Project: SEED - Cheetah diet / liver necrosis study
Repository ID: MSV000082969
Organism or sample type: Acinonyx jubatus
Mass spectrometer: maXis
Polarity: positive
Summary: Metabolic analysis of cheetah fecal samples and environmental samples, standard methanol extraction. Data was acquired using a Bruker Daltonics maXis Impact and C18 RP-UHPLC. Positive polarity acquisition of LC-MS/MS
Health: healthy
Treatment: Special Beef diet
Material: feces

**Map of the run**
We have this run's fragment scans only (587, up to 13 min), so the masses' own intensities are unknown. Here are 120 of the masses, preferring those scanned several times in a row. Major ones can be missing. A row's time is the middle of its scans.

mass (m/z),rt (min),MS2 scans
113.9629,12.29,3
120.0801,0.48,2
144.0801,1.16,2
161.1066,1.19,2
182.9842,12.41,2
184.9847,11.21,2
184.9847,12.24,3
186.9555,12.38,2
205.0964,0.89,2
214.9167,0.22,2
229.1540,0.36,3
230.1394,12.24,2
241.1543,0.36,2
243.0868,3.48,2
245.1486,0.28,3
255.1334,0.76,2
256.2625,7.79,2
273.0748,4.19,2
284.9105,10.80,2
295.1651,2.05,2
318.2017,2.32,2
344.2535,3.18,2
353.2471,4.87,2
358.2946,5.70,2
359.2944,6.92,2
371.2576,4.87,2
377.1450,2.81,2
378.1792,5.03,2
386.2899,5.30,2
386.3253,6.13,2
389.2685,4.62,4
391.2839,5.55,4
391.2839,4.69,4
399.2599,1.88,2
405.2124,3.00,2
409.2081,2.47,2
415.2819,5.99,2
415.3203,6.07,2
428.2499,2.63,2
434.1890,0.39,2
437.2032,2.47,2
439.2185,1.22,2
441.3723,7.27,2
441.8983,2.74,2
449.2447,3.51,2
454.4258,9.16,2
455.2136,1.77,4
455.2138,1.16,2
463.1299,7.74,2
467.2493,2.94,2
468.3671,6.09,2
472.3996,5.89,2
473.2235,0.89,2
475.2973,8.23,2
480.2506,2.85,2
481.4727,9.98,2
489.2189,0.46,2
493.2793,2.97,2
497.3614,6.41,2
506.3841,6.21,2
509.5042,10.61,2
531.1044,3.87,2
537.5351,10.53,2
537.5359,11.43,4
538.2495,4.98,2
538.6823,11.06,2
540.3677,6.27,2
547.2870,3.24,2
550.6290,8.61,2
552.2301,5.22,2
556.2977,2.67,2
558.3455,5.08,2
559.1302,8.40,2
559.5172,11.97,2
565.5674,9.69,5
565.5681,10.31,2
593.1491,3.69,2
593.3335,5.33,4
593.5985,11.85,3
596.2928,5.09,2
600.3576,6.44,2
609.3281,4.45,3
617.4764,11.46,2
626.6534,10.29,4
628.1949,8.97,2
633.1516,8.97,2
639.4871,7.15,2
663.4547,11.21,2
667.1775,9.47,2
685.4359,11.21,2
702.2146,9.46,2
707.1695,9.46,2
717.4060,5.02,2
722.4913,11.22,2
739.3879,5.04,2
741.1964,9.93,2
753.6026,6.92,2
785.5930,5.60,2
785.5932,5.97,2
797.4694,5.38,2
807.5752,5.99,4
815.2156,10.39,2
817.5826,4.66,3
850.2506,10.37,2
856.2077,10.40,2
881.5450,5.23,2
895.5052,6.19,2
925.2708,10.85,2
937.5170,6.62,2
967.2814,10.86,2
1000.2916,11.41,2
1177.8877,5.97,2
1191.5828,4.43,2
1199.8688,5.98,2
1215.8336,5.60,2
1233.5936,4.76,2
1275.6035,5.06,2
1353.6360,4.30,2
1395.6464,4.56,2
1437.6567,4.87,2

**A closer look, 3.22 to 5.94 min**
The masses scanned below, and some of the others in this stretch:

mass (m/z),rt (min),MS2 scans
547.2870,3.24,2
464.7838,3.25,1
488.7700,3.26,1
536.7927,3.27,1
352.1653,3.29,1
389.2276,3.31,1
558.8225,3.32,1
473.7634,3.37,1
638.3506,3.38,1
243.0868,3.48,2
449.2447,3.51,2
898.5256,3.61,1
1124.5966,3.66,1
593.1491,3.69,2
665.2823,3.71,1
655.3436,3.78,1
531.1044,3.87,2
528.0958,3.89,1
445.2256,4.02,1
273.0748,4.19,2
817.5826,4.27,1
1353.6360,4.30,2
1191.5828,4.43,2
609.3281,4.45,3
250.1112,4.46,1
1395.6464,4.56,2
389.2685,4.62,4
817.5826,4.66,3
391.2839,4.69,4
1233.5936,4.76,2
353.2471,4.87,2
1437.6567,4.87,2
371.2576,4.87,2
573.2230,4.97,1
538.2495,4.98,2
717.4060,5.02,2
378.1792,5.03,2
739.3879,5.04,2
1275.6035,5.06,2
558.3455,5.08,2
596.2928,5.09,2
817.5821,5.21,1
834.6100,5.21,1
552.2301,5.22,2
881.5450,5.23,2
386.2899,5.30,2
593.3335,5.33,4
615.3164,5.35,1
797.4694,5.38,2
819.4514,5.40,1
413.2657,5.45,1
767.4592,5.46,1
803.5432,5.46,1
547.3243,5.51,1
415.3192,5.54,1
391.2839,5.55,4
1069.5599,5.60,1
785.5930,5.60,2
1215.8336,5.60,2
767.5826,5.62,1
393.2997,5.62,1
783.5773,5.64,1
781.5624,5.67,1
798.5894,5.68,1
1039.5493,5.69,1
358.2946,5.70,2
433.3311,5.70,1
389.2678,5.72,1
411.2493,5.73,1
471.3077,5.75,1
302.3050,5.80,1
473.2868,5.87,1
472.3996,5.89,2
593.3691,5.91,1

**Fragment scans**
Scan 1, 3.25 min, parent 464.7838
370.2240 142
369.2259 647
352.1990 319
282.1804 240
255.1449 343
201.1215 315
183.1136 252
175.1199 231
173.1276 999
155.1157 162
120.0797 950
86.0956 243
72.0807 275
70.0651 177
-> Fragments with one fitting formula: 120.0797 C8H10N+, 86.0956 C5H12N+, 72.0807 C4H10N+, 70.0651 C4H8N+. No confident formula. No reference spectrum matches.

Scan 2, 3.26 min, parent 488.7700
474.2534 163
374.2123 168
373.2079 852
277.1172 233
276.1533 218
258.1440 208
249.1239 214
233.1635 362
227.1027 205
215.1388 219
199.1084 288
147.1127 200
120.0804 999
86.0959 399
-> Fragments with one fitting formula: 120.0804 C8H10N+, 86.0959 C5H12N+. No confident formula. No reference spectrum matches.

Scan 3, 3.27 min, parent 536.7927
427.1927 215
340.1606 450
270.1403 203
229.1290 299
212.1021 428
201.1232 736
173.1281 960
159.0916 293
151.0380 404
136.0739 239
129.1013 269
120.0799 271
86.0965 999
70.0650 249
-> Fragments with one fitting formula: 120.0799 C8H10N+, 86.0965 C5H12N+, 70.0650 C4H8N+. No confident formula. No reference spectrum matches.

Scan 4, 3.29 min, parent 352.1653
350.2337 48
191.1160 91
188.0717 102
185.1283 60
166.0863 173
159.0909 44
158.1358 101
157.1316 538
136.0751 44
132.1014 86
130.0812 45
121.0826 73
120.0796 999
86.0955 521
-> [M+H]+ of C20H21N3O3; a weak lead is H-phe-trp-oh, NC(Cc1ccccc1)C(=O)NC(Cc1c[nH]c2ccccc12)C(=O)O or something close to it. Likely class: Carboxylic acids and derivatives.
Fragment ions: 86.0955 = C5H12N+; 120.0796 = C8H10N+; 132.1014 = C6H14NO2+; 136.0751 = C8H10NO+; 159.0909 = C10H11N2+; 166.0863 = C9H12NO2+; 191.1160 = C11H15N2O+
Ranked candidates for C20H21N3O3 [M+H]+: 0.42 H-phe-trp-oh, NC(Cc1ccccc1)C(=O)NC(Cc1c[nH]c2ccccc12)C(=O)O; 0.58 other

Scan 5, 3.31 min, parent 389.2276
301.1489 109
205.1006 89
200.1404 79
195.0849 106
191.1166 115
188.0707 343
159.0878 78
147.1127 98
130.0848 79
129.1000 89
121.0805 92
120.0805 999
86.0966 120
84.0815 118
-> Fragments with one fitting formula: 120.0805 C8H10N+, 86.0966 C5H12N+, 84.0815 C5H10N+. No confident formula. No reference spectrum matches.

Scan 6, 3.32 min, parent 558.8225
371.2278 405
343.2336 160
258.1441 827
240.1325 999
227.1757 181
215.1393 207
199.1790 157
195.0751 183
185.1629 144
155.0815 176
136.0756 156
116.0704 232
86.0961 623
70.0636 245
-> Fragments with one fitting formula: 136.0756 C8H10NO+, 116.0704 C5H10NO2+, 86.0961 C5H12N+, 70.0636 C4H8N+. No confident formula. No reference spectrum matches.

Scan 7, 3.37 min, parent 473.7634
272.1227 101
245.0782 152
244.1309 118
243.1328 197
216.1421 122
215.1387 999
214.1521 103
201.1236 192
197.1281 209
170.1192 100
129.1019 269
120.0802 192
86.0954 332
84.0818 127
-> Fragments with one fitting formula: 120.0802 C8H10N+, 86.0954 C5H12N+. No confident formula. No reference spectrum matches.

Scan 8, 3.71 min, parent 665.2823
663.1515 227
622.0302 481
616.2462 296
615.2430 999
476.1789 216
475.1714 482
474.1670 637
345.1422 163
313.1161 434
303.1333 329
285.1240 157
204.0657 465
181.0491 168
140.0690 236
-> Ion C34H41N4O10+, likely [M+H]+ of C34H40N4O10; structure open. A better scan would help confirm this.
Fragment ions: 140.0690 = C7H10NO2+; 204.0657 = C11H10NO3+; 303.1333 = C16H19N2O4+; 313.1161 = C17H17N2O4+; 345.1422 = C18H21N2O5+; 476.1789 = C26H26N3O6+; 615.2430 = C33H35N4O8+

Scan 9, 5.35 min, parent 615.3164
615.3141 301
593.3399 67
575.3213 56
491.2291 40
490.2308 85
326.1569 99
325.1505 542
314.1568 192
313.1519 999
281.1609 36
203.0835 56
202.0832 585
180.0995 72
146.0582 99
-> [M+Na]+ of C33H44N4O6, probably Urobilinogen, CCC1=C(C)C(Cc2[nH]c(Cc3[nH]c(CC4NC(=O)C(C)=C4CC)c(C)c3CCC(=O)O)c(CCC(=O)O)c2C)NC1=O. Likely class: Tetrapyrroles and derivatives.
Fragment ions: 202.0832 = C10H13NNaO2+; 615.3141 = C33H44N4NaO6+ precursor
Ranked candidates for C33H44N4O6 [M+Na]+: 0.72 Urobilinogen, CCC1=C(C)C(Cc2[nH]c(Cc3[nH]c(CC4NC(=O)C(C)=C4CC)c(C)c3CCC(=O)O)c(CCC(=O)O)c2C)NC1=O; 0.08 CCC1=C(C)C(Cc2[nH]c(Cc3[nH]c(CC4NC(=O)C(CC)=C4C)c(C)c3CCC(=O)O)c(CCC(=O)O)c2C)NC1=O; 0.20 other

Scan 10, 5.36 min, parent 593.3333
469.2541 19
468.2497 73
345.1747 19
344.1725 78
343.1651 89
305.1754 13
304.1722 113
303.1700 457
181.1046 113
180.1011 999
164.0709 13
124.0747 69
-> Comes out with scan 9, and the two masses fit one molecule, C33H44N4O6, as [M+Na]+ there and [M+H]+ here. [M+H]+ of C33H44N4O6; best candidate, uncertain: Urobilinogen, CCC1=C(C)C(Cc2[nH]c(Cc3[nH]c(CC4NC(=O)C(C)=C4CC)c(C)c3CCC(=O)O)c(CCC(=O)O)c2C)NC1=O. Likely class: Tetrapyrroles and derivatives.
Fragment ions: 124.0747 = C7H10NO+; 180.1011 = C10H14NO2+; 303.1700 = C17H23N2O3+; 344.1725 = C22H22N3O+
Ranked candidates for C33H44N4O6 [M+H]+: 0.65 Urobilinogen, CCC1=C(C)C(Cc2[nH]c(Cc3[nH]c(CC4NC(=O)C(C)=C4CC)c(C)c3CCC(=O)O)c(CCC(=O)O)c2C)NC1=O; 0.06 CCC1=C(C)C(Cc2[nH]c(Cc3[nH]c(CC4NC(=O)C(CC)=C4C)c(C)c3CCC(=O)O)c(CCC(=O)O)c2C)NC1=O; 0.29 other

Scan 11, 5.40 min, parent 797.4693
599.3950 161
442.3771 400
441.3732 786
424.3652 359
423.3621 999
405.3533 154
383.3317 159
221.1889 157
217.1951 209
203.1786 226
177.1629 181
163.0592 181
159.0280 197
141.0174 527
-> [M+H]+ of C42H68O14; a weak lead is Soyasaponin III, CC1(C)CC(O)C2(C)CCC3(C)C(=CCC4C5(C)CCC(OC6OC(C(=O)O)C(O)C(O)C6OC6OC(CO)C(O)C(O)C6O)C(C)(CO)C5CCC43C)C2C1 or something close to it. Likely class: Prenol lipids.
Fragment ions: 141.0174 = C6H5O4+; 159.0280 = C6H7O5+; 163.0592 = C6H11O5+; 177.1629 = C13H21+; 203.1786 = C15H23+; 217.1951 = C16H25+; 221.1889 = C15H25O+; 383.3317 = C27H43O+; 405.3533 = C23H49O5+; 423.3621 = C30H47O+; 441.3732 = C30H49O2+; 442.3771 = C30H50O2+•

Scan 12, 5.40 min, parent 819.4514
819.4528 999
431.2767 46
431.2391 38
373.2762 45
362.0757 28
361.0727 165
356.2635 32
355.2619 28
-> Comes out with scan 11, and together they fit one molecule, C42H68O14, as [M+H]+ there and [M+Na]+ here. [M+Na]+ of C42H68O14; a weak lead is Soyasaponin III, CC1(C)CC(O)C2(C)CCC3(C)C(=CCC4C5(C)CCC(OC6OC(C(=O)O)C(O)C(O)C6OC6OC(CO)C(O)C(O)C6O)C(C)(CO)C5CCC43C)C2C1 or something close to it.
Fragment ions: 355.2619 = C24H35O2+; 819.4528 = C42H68NaO14+ precursor

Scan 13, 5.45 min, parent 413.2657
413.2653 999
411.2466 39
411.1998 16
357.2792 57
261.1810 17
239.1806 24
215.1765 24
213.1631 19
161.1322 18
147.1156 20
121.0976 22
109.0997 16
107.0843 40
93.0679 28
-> Ion C24H38NaO4+, likely [M+Na]+ of C24H38O4; structure open. Likely class: Steroids and steroid derivatives.
Fragment ions: 107.0843 = C8H11+; 109.0997 = C8H13+; 147.1156 = C11H15+; 161.1322 = C12H17+; 213.1631 = C16H21+; 261.1810 = C15H26NaO2+; 413.2653 = C24H38NaO4+ precursor
Ranked candidates for C24H38O4 [M+Na]+: 0.22 Apocholic acid, CC(CCC(=O)O)C1CCC2=C3CCC4CC(O)CCC4(C)C3CC(O)C21C; 0.78 other

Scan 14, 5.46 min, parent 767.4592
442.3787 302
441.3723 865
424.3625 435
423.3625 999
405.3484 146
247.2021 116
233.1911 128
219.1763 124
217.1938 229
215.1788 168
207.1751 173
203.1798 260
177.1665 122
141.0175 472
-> [M+H]+ of C41H66O13; probably Soyasaponin IV, CC1(C)CC(O)C2(C)CCC3(C)C(=CCC4C5(C)CCC(OC6OC(C(=O)O)C(O)C(O)C6OC6OCC(O)C(O)C6O)C(C)(CO)C5CCC43C)C2C1 or a near isomer.
Fragment ions: 141.0175 = C6H5O4+; 203.1798 = C15H23+; 215.1788 = C16H23+; 217.1938 = C16H25+; 405.3484 = C30H45+; 423.3625 = C30H47O+; 441.3723 = C30H49O2+
Ranked candidates for C41H66O13 [M+H]+: 0.30 Soyasaponin IV, CC1(C)CC(O)C2(C)CCC3(C)C(=CCC4C5(C)CCC(OC6OC(C(=O)O)C(O)C(O)C6OC6OCC(O)C(O)C6O)C(C)(CO)C5CCC43C)C2C1; 0.05 CC1(C)CC(O)C2(C)CCC3(C)C(=CCC4C5(C)CCC(OC6OC(C(=O)O)C(O)C(O)C6OC6OC(CO)C(O)C6O)C(C)(CO)C5CCC43C)C2C1; 0.65 other

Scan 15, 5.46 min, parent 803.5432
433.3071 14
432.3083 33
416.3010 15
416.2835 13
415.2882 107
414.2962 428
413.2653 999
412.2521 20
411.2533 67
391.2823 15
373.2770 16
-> Comes out with scan 13, and the two masses fit one molecule, C24H38O4, as [M+Na]+ there and [2M+Na]+ here. So this ion is probably C48H76NaO8+.
Fragment ions: 411.2533 = C26H35O4+

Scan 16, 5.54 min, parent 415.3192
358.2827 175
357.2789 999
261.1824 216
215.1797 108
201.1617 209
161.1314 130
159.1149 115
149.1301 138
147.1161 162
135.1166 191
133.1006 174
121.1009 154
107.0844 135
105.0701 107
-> [M+H-2H2O]+ of C27H46O5; a weak lead is CC(CCC(=O)OCCCO)C1CCC2C3CCC4CC(O)CCC4(C)C3CC(O)C12C or something close to it. Likely class: Steroids and steroid derivatives.
Fragment ions: 105.0701 = C8H9+; 107.0844 = C8H11+; 121.1009 = C9H13+; 133.1006 = C10H13+; 135.1166 = C10H15+; 147.1161 = C11H15+; 159.1149 = C12H15+; 161.1314 = C12H17+; 201.1617 = C15H21+; 215.1797 = C16H23+; 261.1824 = C17H25O2+; 357.2789 = C24H37O2+ (loss of C3H6O)
Ranked candidates: 0.31 CC(CCC(=O)OCCCO)C1CCC2C3CCC4CC(O)CCC4(C)C3CC(O)C12C as [M+H-2H2O]+; 0.14 CC(CCC(=O)OCCCO)C1CCC2C3C(O)CC4CC(O)CCC4(C)C3CCC12C as [M+H-2H2O]+; 0.07 C=CCOC(=O)CCC(C)C1CCC2C3CCC4CC(O)CCC4(C)C3CC(O)C12C as [M+H-H2O]+; 0.03 COCCOC(=O)CCC(C)C1CCC2C3CCC4CC(O)CCC4(C)C3CC(O)C12C as [M+H-2H2O]+; 0.45 other

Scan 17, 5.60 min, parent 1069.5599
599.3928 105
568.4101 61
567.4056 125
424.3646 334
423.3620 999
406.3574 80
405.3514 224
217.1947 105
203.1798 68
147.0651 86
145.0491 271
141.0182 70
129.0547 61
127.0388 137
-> [M+H]+ of C54H84O21; probably Soyasaponin bg, CC1=C(O)C(=O)CC(OC2CC(C)(C)CC3C4=CCC5C6(C)CCC(OC7OC(C(=O)O)C(O)C(O)C7OC7OC(CO)C(O)C(O)C7OC7OC(C)C(O)C(O)C7O)C(C)(CO)C6CCC5(C)C4(C)CCC23C)O1 or a near isomer.
Fragment ions: 127.0388 = C6H7O3+; 129.0547 = C6H9O3+; 141.0182 = C6H5O4+; 145.0491 = C6H9O4+; 147.0651 = C6H11O4+; 203.1798 = C15H23+; 217.1947 = C16H25+; 405.3514 = C30H45+; 423.3620 = C30H47O+

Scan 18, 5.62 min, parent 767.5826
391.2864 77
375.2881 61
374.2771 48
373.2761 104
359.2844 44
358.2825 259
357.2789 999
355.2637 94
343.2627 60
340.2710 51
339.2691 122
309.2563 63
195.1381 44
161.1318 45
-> Ion C48H79O7+, likely [M+H]+ of C48H78O7; structure open. Likely class: Steroids and steroid derivatives.
Fragment ions: 161.1318 = C12H17+; 195.1381 = C12H19O2+; 309.2563 = C23H33+; 339.2691 = C24H35O+; 343.2627 = C23H35O2+; 355.2637 = C24H35O2+; 357.2789 = C24H37O2+; 375.2881 = C24H39O3+
Ranked candidates for C48H78O7 [M+H]+: 0.12 CC(CCC(=O)OC1CCC2(C)C(C1)CC(O)C1C2CCC2(C)C(C(C)CCC(=O)O)CCC12)C1CCC2C3C(O)CC4CC(O)CCC4(C)C3CCC12C; 0.08 CC(CCC(=O)OC1CCC2(C)C(CCC3C2CC(O)C2(C)C(C(C)CCC(=O)O)CCC32)C1)C1CCC2C3CCC4CC(O)CCC4(C)C3CC(O)C12C; 0.03 CC(CCC(=O)O)C1CCC2C3C(O)CC4CC(OC(=O)CCC(C)C5CCC6C7CCC8CC(O)CCC8(C)C7CC(O)C56C)CCC4(C)C3CCC12C; 0.03 CC(CCC(=O)OC1CCC2(C)C(C1)CC(O)C1C2CCC2(C)C(C(C)CCC(=O)O)CCC12)C1CCC2C3CC(O)C4CC(O)CCC4(C)C3CCC12C; 0.03 CC(CCC(=O)OC1CC2CC(O)CCC2(C)C2CCC3(C)C(C(C)CCC(=O)O)CCC3C12)C1CCC2C3C(O)CC4CC(O)CCC4(C)C3CCC12C; 0.71 other

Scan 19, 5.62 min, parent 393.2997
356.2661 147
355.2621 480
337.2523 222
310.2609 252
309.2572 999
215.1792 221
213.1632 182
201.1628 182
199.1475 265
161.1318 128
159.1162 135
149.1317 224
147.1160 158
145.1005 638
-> [M+H]+ of C24H40O4; a weak lead is Deoxycholic acid, CC(CCC(=O)O)C1CCC2C3CCC4CC(O)CCC4(C)C3CC(O)C12C or something close to it.
Fragment ions: 145.1005 = C11H13+; 147.1160 = C11H15+; 149.1317 = C11H17+; 159.1162 = C12H15+; 161.1318 = C12H17+; 199.1475 = C15H19+; 201.1628 = C15H21+; 213.1632 = C16H21+; 215.1792 = C16H23+; 309.2572 = C23H33+
Ranked candidates for C24H40O4 [M+H]+: 0.16 Deoxycholic acid, CC(CCC(=O)O)C1CCC2C3CCC4CC(O)CCC4(C)C3CC(O)C12C; 0.04 Isodeoxycholic acid, CC(CCC(=O)O)C1CCC2C3C(O)CC4CCCCC4(C)C3CC(O)C12C; 0.80 other

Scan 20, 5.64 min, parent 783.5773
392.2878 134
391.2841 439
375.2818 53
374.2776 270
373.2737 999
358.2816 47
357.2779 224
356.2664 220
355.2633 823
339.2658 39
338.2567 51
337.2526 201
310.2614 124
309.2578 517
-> Ion formula probably C48H79O8+. A better scan would help confirm this.
Fragment ions: 309.2578 = C23H33+; 337.2526 = C24H33O+; 355.2633 = C24H35O2+; 357.2779 = C24H37O2+; 373.2737 = C24H37O3+; 391.2841 = C24H39O4+

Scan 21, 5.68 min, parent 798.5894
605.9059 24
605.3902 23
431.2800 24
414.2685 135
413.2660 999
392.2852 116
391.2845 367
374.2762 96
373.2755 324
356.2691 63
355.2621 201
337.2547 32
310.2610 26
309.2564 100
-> Ion formula probably C48H80NO8+. Another ion of the same compound would help confirm this.
Fragment ions: 309.2564 = C23H33+; 355.2621 = C24H35O2+; 373.2755 = C27H35N+•; 413.2660 = C26H37O4+

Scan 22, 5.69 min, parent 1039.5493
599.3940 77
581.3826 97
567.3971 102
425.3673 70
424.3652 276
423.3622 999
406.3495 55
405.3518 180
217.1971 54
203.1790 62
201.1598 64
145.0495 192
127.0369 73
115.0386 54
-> [M+H]+ of C53H82O20; probably 3-Rha(1-2)Ara(1-2)GluA-22-DDMP Soyasaponenol B (NMR), CC1=C(O)C(=O)CC(OC2CC(C)(C)CC3C4=CCC5C6(C)CCC(OC7OC(C(=O)O)C(O)C(O)C7OC7OCC(O)C(O)C7OC7OC(C)C(O)C(O)C7O)C(C)(CO)C6CCC5(C)C4(C)CCC23C)O1 or a near isomer. Likely class: Organooxygen compounds.
Fragment ions: 115.0386 = C5H7O3+; 145.0495 = C6H9O4+; 203.1790 = C15H23+; 405.3518 = C30H45+; 423.3622 = C30H47O+

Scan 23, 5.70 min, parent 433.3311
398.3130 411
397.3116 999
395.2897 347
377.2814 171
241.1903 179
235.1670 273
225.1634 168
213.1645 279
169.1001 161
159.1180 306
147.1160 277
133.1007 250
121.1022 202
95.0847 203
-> The ion is C27H45O4+.

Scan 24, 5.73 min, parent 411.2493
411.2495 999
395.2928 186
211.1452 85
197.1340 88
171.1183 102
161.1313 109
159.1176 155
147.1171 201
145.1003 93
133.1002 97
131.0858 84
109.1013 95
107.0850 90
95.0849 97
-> Ion C24H36NaO4+, likely [M+Na]+ of C24H36O4; structure open. Likely class: Steroids and steroid derivatives. A better scan would help confirm this.
Fragment ions: 95.0849 = C7H11+; 107.0850 = C8H11+; 109.1013 = C8H13+; 131.0858 = C10H11+; 133.1002 = C10H13+; 145.1003 = C11H13+; 147.1171 = C11H15+; 161.1313 = C12H17+; 411.2495 = C24H36NaO4+ precursor
Ranked candidates for C24H36O4 [M+Na]+: 0.32 3,12-Diketocholanic acid, CC(CCC(=O)O)C1CCC2C3CCC4CC(=O)CCC4(C)C3CC(=O)C12C; 0.13 7alpha-hydroxy-3-oxochol-4-en-24-oate, CC(CCC(=O)O)C1CCC2C3C(O)CC4=CC(=O)CCC4(C)C3CCC12C; 0.07 3,6-Diketocholanic acid, CC(CCC(=O)O)C1CCC2C3CC(=O)C4CC(=O)CCC4(C)C3CCC12C; 0.04 CC(CCC(=O)O)C1CC(=O)C2=C3CCC4CC(O)CCC4(C)C3CCC21C; 0.44 other

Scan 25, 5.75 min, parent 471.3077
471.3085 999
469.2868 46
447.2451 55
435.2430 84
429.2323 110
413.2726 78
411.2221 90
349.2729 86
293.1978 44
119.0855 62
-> The ion is C27H44NaO5+. Another ion of the same compound would help confirm this.

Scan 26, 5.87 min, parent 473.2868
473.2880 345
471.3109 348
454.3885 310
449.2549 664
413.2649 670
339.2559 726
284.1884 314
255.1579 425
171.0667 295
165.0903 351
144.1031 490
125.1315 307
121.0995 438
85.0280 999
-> Ion formula probably C26H42NaO6+. A better scan would help confirm this.
Fragment ions: 85.0280 = C4H5O2+; 121.0995 = C9H13+; 125.1315 = C9H17+; 165.0903 = C10H13O2+; 255.1579 = C14H23O4+; 413.2649 = C24H38NaO4+ (loss of C2H4O2); 473.2880 = C26H42NaO6+ precursor

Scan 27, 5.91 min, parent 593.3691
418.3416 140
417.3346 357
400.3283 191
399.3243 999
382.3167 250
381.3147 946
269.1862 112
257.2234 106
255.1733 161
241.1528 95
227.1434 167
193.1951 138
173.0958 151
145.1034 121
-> Ion C33H53O9+, likely [M+H]+ of C33H52O9; structure open.
Fragment ions: 173.0958 = C12H13O+; 193.1951 = C14H25+; 227.1434 = C16H19O+; 255.1733 = C18H23O+; 257.2234 = C19H29+; 381.3147 = C27H41O+; 399.3243 = C27H43O2+; 417.3346 = C27H45O3+; 418.3416 = C27H46O3+•

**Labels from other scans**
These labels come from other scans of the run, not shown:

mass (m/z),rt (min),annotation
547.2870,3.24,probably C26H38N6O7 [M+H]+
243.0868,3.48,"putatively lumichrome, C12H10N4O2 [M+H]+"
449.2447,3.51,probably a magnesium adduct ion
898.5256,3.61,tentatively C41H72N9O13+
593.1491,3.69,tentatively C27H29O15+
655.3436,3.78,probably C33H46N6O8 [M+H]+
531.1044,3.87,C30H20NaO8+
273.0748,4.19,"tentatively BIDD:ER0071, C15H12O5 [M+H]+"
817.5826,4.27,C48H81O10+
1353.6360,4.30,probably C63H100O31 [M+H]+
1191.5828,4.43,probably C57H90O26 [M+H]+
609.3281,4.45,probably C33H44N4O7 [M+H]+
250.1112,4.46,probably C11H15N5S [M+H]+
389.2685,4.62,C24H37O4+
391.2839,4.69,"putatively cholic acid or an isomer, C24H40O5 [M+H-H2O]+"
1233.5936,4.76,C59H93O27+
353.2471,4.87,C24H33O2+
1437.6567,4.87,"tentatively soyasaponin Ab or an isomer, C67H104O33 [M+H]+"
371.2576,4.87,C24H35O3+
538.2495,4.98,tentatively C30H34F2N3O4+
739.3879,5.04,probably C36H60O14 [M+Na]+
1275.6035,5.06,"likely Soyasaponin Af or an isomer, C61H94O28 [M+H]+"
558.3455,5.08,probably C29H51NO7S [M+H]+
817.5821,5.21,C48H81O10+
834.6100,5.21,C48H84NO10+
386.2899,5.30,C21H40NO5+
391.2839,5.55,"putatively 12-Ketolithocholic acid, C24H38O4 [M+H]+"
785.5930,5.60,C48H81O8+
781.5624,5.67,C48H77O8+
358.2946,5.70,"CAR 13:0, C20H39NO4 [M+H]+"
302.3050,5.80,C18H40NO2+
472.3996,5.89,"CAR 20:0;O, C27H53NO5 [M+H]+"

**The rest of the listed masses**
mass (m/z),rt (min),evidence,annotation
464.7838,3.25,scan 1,unknown
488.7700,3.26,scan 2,unknown
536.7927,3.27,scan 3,unknown
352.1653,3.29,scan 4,"tentatively H-phe-trp-oh or an isomer, C20H21N3O3 [M+H]+"
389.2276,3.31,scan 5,unknown
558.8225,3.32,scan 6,unknown
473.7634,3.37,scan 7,unknown
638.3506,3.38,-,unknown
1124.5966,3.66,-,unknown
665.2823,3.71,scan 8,probably C34H40N4O10 [M+H]+
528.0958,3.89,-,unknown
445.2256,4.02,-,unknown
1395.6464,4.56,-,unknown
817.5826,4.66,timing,probably [2M+H]+ of the molecule that gives 391.2839 (putatively cholic acid or an isomer)
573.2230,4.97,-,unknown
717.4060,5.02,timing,probably [M+H]+ of the molecule that gives 739.3879 (C36H60O14)
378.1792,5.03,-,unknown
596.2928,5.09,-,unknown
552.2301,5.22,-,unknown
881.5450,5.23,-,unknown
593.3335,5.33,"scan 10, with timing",probably [M+H]+ of the molecule that gives 615.3164 (likely Urobilinogen)
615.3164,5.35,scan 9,"likely Urobilinogen, C33H44N4O6 [M+Na]+"
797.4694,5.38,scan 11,"tentatively Soyasaponin III or an isomer, C42H68O14 [M+H]+"
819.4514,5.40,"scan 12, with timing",probably [M+Na]+ of the molecule that gives 797.4694 (tentatively Soyasaponin III or an isomer)
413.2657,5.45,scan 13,probably C24H38O4 [M+Na]+
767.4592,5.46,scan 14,"likely Soyasaponin IV or an isomer, C41H66O13 [M+H]+"
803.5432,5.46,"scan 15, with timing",probably [2M+Na]+ of the molecule that gives 413.2657 (C24H38O4)
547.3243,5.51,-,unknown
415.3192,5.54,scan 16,"tentatively CC(CCC(=O)OCCCO)C1CCC2C3CCC4CC(O)CCC4(C)C3CC(O)C12C or an isomer, C27H46O5 [M+H-2H2O]+"
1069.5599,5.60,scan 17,"likely Soyasaponin bg or an isomer, C54H84O21 [M+H]+"
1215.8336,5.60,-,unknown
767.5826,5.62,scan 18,probably C48H78O7 [M+H]+
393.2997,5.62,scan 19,"tentatively Deoxycholic acid or an isomer, C24H40O4 [M+H]+"
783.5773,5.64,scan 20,tentatively C48H79O8+
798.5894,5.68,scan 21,tentatively C48H80NO8+
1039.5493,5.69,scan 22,"likely 3-Rha(1-2)Ara(1-2)GluA-22-DDMP Soyasaponenol B (NMR) or an isomer, C53H82O20 [M+H]+"
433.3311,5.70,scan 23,probably C27H45O4+
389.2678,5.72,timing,probably [M+H]+ of the molecule that gives 411.2493 (C24H36O4)
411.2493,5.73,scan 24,probably C24H36O4 [M+Na]+
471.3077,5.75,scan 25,probably C27H44NaO5+
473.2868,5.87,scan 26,tentatively C26H42NaO6+
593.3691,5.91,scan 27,probably C33H52O9 [M+H]+

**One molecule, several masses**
- At 4.69 min, 2 masses probably come from one molecule, putatively cholic acid or an isomer (C24H40O5): 391.2839 [M+H-H2O]+ and 817.5826 [2M+H]+.
- At 5.04 min, 2 masses probably come from one molecule, C36H60O14: 739.3879 [M+Na]+ and 717.4060 [M+H]+.
- At 5.35 min, 2 masses probably come from one molecule, likely Urobilinogen (C33H44N4O6): 615.3164 [M+Na]+ and 593.3335 [M+H]+.
- At 5.38 min, 2 masses probably come from one molecule, tentatively Soyasaponin III or an isomer (C42H68O14): 797.4694 [M+H]+ and 819.4514 [M+Na]+.
- At 5.45 min, 2 masses probably come from one molecule, C24H38O4: 413.2657 [M+Na]+ and 803.5432 [2M+Na]+.
- At 5.73 min, 2 masses probably come from one molecule, C24H36O4: 411.2493 [M+Na]+ and 389.2678 [M+H]+.